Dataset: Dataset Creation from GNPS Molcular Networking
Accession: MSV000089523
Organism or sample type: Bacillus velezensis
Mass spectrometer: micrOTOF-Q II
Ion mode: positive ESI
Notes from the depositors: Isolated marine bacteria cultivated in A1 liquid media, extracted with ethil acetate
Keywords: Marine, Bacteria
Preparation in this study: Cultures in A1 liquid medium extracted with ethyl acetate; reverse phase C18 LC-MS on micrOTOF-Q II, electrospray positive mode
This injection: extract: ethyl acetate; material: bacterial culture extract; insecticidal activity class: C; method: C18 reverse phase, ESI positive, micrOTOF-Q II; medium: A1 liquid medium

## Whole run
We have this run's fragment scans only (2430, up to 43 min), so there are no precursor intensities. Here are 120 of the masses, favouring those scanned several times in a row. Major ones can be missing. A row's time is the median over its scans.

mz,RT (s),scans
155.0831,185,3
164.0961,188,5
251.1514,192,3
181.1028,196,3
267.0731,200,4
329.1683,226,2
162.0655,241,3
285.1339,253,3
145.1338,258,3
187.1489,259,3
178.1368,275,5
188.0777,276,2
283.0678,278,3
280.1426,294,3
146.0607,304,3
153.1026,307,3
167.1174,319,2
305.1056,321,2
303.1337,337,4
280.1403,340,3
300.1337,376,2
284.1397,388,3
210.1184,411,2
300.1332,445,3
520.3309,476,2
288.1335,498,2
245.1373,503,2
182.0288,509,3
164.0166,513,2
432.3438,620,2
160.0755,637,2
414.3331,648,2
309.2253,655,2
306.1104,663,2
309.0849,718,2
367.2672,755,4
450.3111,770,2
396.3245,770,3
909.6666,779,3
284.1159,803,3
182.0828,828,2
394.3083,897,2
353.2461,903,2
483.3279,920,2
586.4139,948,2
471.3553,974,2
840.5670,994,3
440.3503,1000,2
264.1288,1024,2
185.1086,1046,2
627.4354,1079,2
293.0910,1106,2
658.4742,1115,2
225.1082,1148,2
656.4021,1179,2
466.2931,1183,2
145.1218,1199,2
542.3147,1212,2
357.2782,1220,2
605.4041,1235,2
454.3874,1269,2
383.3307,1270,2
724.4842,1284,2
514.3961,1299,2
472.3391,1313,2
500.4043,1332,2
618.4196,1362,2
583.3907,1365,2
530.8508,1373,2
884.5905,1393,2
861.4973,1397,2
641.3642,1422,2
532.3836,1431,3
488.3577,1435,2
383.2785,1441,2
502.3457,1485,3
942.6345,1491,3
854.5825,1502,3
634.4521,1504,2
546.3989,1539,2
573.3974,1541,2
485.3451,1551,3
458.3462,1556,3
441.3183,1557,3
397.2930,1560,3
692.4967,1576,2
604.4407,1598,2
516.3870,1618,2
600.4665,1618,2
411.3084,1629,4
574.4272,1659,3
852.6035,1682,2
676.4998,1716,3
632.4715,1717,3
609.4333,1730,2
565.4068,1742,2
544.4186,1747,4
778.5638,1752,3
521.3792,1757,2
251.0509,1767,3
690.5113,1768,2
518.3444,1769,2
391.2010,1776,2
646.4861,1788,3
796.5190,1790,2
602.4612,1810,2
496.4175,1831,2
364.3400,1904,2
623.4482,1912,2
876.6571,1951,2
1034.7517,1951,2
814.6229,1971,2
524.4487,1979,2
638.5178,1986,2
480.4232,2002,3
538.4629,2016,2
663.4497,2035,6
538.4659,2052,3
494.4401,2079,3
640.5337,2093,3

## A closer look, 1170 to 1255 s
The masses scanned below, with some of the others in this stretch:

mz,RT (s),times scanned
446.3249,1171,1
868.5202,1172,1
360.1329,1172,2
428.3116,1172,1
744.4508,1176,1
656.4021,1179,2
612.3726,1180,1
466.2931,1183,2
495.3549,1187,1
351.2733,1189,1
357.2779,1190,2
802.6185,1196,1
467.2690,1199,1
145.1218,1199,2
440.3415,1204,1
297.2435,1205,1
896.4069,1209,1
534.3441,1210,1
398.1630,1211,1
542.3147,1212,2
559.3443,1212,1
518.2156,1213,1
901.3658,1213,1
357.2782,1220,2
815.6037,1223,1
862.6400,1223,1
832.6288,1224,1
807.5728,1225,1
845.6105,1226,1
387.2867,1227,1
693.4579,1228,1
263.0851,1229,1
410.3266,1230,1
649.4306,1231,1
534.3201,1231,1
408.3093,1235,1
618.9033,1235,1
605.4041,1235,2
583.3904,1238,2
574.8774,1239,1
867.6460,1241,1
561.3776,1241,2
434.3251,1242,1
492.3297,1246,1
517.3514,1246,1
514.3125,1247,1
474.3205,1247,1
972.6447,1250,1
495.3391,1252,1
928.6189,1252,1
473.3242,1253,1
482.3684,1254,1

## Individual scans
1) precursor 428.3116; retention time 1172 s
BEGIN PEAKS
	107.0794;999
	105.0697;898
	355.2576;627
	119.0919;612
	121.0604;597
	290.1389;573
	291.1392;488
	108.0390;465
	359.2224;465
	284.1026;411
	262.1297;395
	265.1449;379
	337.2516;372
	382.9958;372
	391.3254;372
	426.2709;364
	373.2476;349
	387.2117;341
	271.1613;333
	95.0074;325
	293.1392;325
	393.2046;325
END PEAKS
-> Fragments with one fitting formula: 107.0794 C3H11N2O2+.

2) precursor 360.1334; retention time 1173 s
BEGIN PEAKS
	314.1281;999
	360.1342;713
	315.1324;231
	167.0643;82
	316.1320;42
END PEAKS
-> [M+H]+ of C21H17N3O3; best candidate, uncertain: O=C(NC(Cc1ccccc1)C(=O)O)c1nccc2c1[nH]c1ccccc12. Class: Carboxylic acids and derivatives.
Assigned peaks:
314.1281 C20H16N3O+ (CH2O2 lost)
360.1342 C21H18N3O3+ (precursor)
Structure candidates for C21H17N3O3 [M+H]+, most likely first:
O=C(NC(Cc1ccccc1)C(=O)O)c1nccc2c1[nH]c1ccccc12: 65%
O=C(NC(Cc1ccccc1)C(=O)O)c1cc2c(cn1)[nH]c1ccccc12: 4%
something else: 31%

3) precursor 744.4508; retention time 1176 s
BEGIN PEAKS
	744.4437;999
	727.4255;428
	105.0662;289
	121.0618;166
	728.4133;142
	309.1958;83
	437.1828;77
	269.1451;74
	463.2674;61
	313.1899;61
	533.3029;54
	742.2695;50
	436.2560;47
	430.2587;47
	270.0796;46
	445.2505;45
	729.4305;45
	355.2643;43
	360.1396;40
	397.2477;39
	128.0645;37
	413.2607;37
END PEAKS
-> Mass differences fit NH3 to 727.4255. Ranked ion formulas (unconfirmed): C33H66N3O15+, score 0.30.

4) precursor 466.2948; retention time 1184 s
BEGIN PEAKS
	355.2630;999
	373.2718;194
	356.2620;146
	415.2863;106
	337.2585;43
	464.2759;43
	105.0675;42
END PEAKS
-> Ion formula probably C29H40NO4+.
Assigned peaks:
105.0675 C8H9+
355.2630 C24H35O2+
373.2718 C24H37O3+ (C5H3NO lost)

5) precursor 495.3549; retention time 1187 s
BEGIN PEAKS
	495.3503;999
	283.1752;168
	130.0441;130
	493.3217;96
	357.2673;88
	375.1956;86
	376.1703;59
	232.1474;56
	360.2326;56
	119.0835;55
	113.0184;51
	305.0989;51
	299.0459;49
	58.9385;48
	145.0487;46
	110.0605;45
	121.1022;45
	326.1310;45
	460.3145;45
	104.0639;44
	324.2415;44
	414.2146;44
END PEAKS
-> Mass differences fit H2O + NH3 to 460.3145. Fragments with one fitting formula: 121.1022 C9H13+.

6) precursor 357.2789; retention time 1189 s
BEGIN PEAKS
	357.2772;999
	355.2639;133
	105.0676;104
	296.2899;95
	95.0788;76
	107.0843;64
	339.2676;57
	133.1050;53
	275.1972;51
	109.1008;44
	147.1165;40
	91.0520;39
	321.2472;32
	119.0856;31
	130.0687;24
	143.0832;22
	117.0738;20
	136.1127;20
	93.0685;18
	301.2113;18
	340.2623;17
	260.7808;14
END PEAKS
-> Ion formula probably C24H37O2+.
Assigned peaks:
91.0520 C7H7+
93.0685 C7H9+
105.0676 C8H9+
107.0843 C8H11+
109.1008 C8H13+
119.0856 C9H11+
143.0832 C11H11+
147.1165 C11H15+
275.1972 C18H27O2+ (C6H10 lost)
301.2113 C20H29O2+ (C4H8 lost)
339.2676 C24H35O+ (H2O lost)
357.2772 C24H37O2+ (precursor)

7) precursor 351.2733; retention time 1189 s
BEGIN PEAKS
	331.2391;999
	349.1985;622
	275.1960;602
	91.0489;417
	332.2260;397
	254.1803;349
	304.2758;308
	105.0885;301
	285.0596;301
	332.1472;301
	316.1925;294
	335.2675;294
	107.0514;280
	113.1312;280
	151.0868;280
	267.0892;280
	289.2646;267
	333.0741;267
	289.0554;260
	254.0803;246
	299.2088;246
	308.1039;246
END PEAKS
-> Fragments with one fitting formula: 113.1312 C8H17+.

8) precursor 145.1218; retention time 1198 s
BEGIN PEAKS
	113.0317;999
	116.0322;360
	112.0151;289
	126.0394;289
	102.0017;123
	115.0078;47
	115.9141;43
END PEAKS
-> Ion formula probably C8H17O2+. Much of the strong signal is not assigned to this ion.

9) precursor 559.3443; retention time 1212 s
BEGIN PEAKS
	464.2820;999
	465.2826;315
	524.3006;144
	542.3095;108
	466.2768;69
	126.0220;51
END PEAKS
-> [M+NH4]+ of C28H47NO7S; a weak lead is CC(=O)OC1CCC2(C)C(C1)CC(O)C1C2CCC2(C)C(C(C)CCC(=O)NCCS(=O)(=O)O)CCC12 or something close to it. Class: Steroids and steroid derivatives.
Assigned peaks:
126.0220 C2H8NO3S+
464.2820 C26H42NO4S+
524.3006 C28H46NO6S+ (H2O + NH3 lost)
542.3095 C28H48NO7S+ (NH3 lost)
Structure candidates for C28H47NO7S [M+NH4]+, most likely first:
CC(=O)OC1CCC2(C)C(C1)CC(O)C1C2CCC2(C)C(C(C)CCC(=O)NCCS(=O)(=O)O)CCC12: 39%
CC(=O)OC1CCC2(C)C(CCC3C2CC(O)C2(C)C(C(C)CCC(=O)NCCS(=O)(=O)O)CCC32)C1 (in silico): 5%
something else: 56%

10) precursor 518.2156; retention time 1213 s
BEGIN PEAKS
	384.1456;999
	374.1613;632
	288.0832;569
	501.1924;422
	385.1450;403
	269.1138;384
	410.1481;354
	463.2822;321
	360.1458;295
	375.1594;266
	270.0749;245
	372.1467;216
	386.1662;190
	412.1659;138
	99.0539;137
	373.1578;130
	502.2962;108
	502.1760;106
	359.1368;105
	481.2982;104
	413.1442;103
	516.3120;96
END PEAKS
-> Ranked ion formulas (unconfirmed): C30H32NO7+, score 0.32; C25H32N3O9+, score 0.21; C22H36N3O9S+, score 0.17.

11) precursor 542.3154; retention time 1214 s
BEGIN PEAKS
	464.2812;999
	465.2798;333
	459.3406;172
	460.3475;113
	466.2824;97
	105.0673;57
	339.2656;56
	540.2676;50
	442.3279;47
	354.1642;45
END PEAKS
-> Elutes with scan 9, and together they fit one molecule, C28H47NO7S, as [M+NH4]+ there and [M+H]+ here. [M+H]+ of C28H47NO7S; best candidate, uncertain: CC(=O)OC1CCC2(C)C(C1)CC(O)C1C2CCC2(C)C(C(C)CCC(=O)NCCS(=O)(=O)O)CCC12.
Assigned peaks:
339.2656 C24H35O+
464.2812 C26H42NO4S+ (C2H6O3 lost)
465.2798 C26H41O7+ (C2H7NS lost)
Structure candidates for C28H47NO7S [M+H]+, most likely first:
CC(=O)OC1CCC2(C)C(C1)CC(O)C1C2CCC2(C)C(C(C)CCC(=O)NCCS(=O)(=O)O)CCC12: 68%
something else: 32%

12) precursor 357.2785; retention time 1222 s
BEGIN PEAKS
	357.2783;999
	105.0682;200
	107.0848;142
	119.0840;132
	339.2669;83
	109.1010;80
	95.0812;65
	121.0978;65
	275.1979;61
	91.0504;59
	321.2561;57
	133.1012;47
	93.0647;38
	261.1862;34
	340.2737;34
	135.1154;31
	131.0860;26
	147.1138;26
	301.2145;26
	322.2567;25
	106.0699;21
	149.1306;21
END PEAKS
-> Ion formula probably C24H37O2+.
Assigned peaks:
105.0682 C8H9+
107.0848 C8H11+
109.1010 C8H13+
119.0840 C9H11+
131.0860 C10H11+
133.1012 C10H13+
135.1154 C10H15+
149.1306 C11H17+
261.1862 C17H25O2+ (C7H12 lost)
275.1979 C18H27O2+ (C6H10 lost)
301.2145 C20H29O2+ (C4H8 lost)
321.2561 C24H33+ (2 H2O lost)
339.2669 C24H35O+ (H2O lost)
357.2783 C24H37O2+ (precursor)

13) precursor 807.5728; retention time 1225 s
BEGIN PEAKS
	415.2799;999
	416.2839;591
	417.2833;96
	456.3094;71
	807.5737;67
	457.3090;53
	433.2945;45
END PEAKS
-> The ion is C48H80NaO8+. Class: Steroids and steroid derivatives.

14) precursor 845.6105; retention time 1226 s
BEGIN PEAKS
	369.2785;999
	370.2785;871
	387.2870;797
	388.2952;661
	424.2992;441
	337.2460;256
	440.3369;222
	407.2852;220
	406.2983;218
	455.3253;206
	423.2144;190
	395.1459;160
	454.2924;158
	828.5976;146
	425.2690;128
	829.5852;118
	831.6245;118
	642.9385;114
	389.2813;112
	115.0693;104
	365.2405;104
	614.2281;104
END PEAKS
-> Ion formula probably C50H85O10+.
Assigned peaks:
369.2785 C25H37O2+
387.2870 C25H39O3+
389.2813 C28H37O+
423.2144 C26H31O5+
455.3253 C33H43O+
829.5852 C49H81O10+ (CH4 lost)

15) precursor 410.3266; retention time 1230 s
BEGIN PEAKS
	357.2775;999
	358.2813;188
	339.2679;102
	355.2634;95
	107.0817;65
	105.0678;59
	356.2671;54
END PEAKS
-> Formula C24H40O4, ion [M+NH4]+. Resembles ChenoDeoxyCholic acid (CC(CCC(=O)O)C1CCC2C3C(O)CC4CC(O)CCC4(C)C3CCC12C) but not peak for peak; possibly an isomer. Ambiguous: Deoxycholic acid (CC(CCC(=O)O)C1CCC2C3CCC4CC(O)CCC4(C)C3CC(O)C12C) fits too. Class: Lipids and lipid-like molecules > Steroids and steroid derivatives.
Assigned peaks:
105.0678 C8H9+
339.2679 C24H35O+
357.2775 C24H37O2+ (2 H2O + NH3 lost)

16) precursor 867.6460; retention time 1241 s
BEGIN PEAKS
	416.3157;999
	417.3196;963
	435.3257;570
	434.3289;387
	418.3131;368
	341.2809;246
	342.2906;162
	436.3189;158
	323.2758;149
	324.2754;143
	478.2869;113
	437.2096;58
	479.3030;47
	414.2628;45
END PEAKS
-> The ion is C52H87N2O8+. Class: Steroids and steroid derivatives.
Assigned peaks:
414.2628 C25H36NO4+
416.3157 C26H42NO3+
436.3189 C29H42NO2+
479.3030 C27H43O7+

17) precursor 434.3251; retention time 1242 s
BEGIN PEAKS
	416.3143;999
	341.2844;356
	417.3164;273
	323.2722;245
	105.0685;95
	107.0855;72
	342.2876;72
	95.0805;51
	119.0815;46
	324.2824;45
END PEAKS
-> Tentative: Glycolithocholic acid (C26H43NO4, [M+H]+), C1(C(C)CCC(=O)NCC(=O)O)CCC2C3CCC4CC(O)CCC4(C)C3CCC12C, or a close isomer. Class: Lipids and lipid-like molecules / Steroids and steroid derivatives.
Assigned peaks:
323.2722 C24H35+
341.2844 C24H37O+ (C2H7NO3 lost)
416.3143 C26H42NO3+ (H2O lost)

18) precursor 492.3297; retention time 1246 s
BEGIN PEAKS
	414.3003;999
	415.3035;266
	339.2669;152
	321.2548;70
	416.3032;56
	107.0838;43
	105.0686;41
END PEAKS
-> Likely formula C28H45NO6 ([M+H]+, ion C28H46NO6+). Class: Steroids and steroid derivatives.
Assigned peaks:
105.0686 C8H9+
107.0838 C8H11+
339.2669 C24H35O+
414.3003 C26H40NO3+ (C2H6O3 lost)
Structure candidates for C28H45NO6 [M+H]+, most likely first:
CC(=O)OC1CCC2(C)C(CCC3C2CC(O)C2(C)C(C(C)CCC(=O)NCC(=O)O)CCC32)C1 (in silico): 9%
CC(=O)OC1CCC2(C)C(C1)CC(O)C1C2CCC2(C)C(C(C)CCC(=O)NCC(=O)O)CCC12 (in silico): 3%
something else: 88%

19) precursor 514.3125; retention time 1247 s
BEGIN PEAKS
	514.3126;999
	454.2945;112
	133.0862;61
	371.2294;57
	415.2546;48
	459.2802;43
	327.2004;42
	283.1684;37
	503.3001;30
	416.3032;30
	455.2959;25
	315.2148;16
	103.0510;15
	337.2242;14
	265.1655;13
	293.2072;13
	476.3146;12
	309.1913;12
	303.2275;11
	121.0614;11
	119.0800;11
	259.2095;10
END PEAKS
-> Elutes with scan 18, and together they fit one molecule, C28H45NO6, as [M+H]+ there and [M+Na]+ here. So this ion is probably C28H45NNaO6+.
Assigned peaks:
121.0614 C6H10NaO+
416.3032 C22H42NO6+ (C6H3Na lost)
514.3126 C28H45NNaO6+ (precursor)

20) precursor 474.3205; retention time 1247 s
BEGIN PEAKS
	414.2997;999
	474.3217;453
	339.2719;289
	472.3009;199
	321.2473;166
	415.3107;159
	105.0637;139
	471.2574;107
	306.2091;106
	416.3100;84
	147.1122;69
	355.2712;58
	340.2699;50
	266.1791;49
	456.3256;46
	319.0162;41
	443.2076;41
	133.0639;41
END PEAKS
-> Appears at about the same time as scan 18, and the two masses fit one molecule, C28H45NO6, as [M+H]+ there and [M+H-H2O]+ here. That would make the ion C28H44NO5+.
Assigned peaks:
133.0639 C9H9O+
414.2997 C26H40NO3+ (C2H4O2 lost)
416.3100 C26H42NO3+ (C2H2O2 lost)
474.3217 C28H44NO5+ (precursor)

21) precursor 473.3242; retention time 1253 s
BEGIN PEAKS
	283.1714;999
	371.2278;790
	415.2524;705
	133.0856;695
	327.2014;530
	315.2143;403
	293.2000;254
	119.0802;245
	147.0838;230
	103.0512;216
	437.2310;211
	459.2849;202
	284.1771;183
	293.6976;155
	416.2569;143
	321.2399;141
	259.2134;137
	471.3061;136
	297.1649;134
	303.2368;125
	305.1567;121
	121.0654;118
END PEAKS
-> Ion formula probably C27H46NaO5+. This ion alone may not settle the call. Much of the strong signal is not assigned to this ion.

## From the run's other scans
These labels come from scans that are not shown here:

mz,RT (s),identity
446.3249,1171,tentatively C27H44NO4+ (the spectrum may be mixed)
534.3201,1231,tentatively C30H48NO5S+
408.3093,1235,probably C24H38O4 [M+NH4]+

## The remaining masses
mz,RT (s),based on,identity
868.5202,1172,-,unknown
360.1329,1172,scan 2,"tentatively O=C(NC(Cc1ccccc1)C(=O)O)c1nccc2c1[nH]c1ccccc12, C21H17N3O3 [M+H]+"
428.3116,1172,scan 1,unknown
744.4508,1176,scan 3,unknown
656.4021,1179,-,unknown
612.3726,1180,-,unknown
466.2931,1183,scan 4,tentatively C29H40NO4+
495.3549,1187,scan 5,unknown
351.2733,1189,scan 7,unknown
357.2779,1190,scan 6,tentatively C24H37O2+
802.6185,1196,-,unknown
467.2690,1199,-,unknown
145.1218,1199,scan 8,tentatively C8H17O2+ (the spectrum may be mixed)
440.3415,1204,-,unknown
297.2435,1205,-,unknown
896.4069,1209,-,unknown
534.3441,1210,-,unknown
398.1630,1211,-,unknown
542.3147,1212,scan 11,"tentatively CC(=O)OC1CCC2(C)C(C1)CC(O)C1C2CCC2(C)C(C(C)CCC(=O)NCCS(=O)(=O)O)CCC12, C28H47NO7S [M+H]+"
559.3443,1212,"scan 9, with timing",probably [M+NH4]+ of the molecule that gives 542.3147 (C28H47NO7S)
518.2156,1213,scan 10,unknown
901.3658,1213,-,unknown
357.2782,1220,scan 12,tentatively C24H37O2+
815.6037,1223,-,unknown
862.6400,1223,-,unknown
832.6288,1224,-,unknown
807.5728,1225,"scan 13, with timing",probably [2M+Na]+ of the molecule that gives 410.3266 (tentatively ChenoDeoxyCholic acid or an isomer)
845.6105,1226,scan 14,tentatively C50H85O10+
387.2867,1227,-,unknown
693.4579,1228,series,"probably a PEG-type polymer or detergent, one of a series 44.026 Da apart in neutral mass"
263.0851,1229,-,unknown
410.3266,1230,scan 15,"tentatively ChenoDeoxyCholic acid or an isomer, C24H40O4 [M+NH4]+"
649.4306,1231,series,"probably a PEG-type polymer or detergent, one of a series 44.026 Da apart in neutral mass"
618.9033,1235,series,"probably a PEG-type polymer or detergent, one of a series 44.026 Da apart in neutral mass"
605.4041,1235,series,"probably a PEG-type polymer or detergent, one of a series 44.026 Da apart in neutral mass"
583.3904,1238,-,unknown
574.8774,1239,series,"probably a PEG-type polymer or detergent, one of a series 44.026 Da apart in neutral mass"
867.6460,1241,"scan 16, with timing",probably [2M+H]+ of the molecule that gives 434.3251 (tentatively Glycolithocholic acid or an isomer)
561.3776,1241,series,"probably a PEG-type polymer or detergent, one of a series 44.026 Da apart in neutral mass"
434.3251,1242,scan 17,"tentatively Glycolithocholic acid or an isomer, C26H43NO4 [M+H]+"
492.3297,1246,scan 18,probably C28H45NO6 [M+H]+
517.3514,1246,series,"probably a PEG-type polymer or detergent, one of a series 44.026 Da apart in neutral mass"
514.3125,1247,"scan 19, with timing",probably [M+Na]+ of the molecule that gives 492.3297 (C28H45NO6)
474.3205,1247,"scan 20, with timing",probably [M+H-H2O]+ of the molecule that gives 492.3297 (C28H45NO6)
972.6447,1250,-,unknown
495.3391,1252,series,"probably a PEG-type polymer or detergent, one of a series 44.026 Da apart in neutral mass"
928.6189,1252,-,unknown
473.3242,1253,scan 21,tentatively C27H46NaO5+ (the spectrum may be mixed)
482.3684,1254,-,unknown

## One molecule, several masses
- At 1212 s, 2 masses probably come from one molecule, tentatively CC(=O)OC1CCC2(C)C(C1)CC(O)C1C2CCC2(C)C(C(C)CCC(=O)NCCS(=O)(=O)O)CCC12 (C28H47NO7S): 542.3147 [M+H]+ and 559.3443 [M+NH4]+.
- At 1230 s, 2 masses probably come from one molecule, tentatively ChenoDeoxyCholic acid or an isomer (C24H40O4): 410.3266 [M+NH4]+ and 807.5728 [2M+Na]+.
- At 1242 s, 2 masses probably come from one molecule, tentatively Glycolithocholic acid or an isomer (C26H43NO4): 434.3251 [M+H]+ and 867.6460 [2M+H]+.
- At 1246 s, 3 masses probably come from one molecule, C28H45NO6: 492.3297 [M+H]+, 514.3125 [M+Na]+ and 474.3205 [M+H-H2O]+.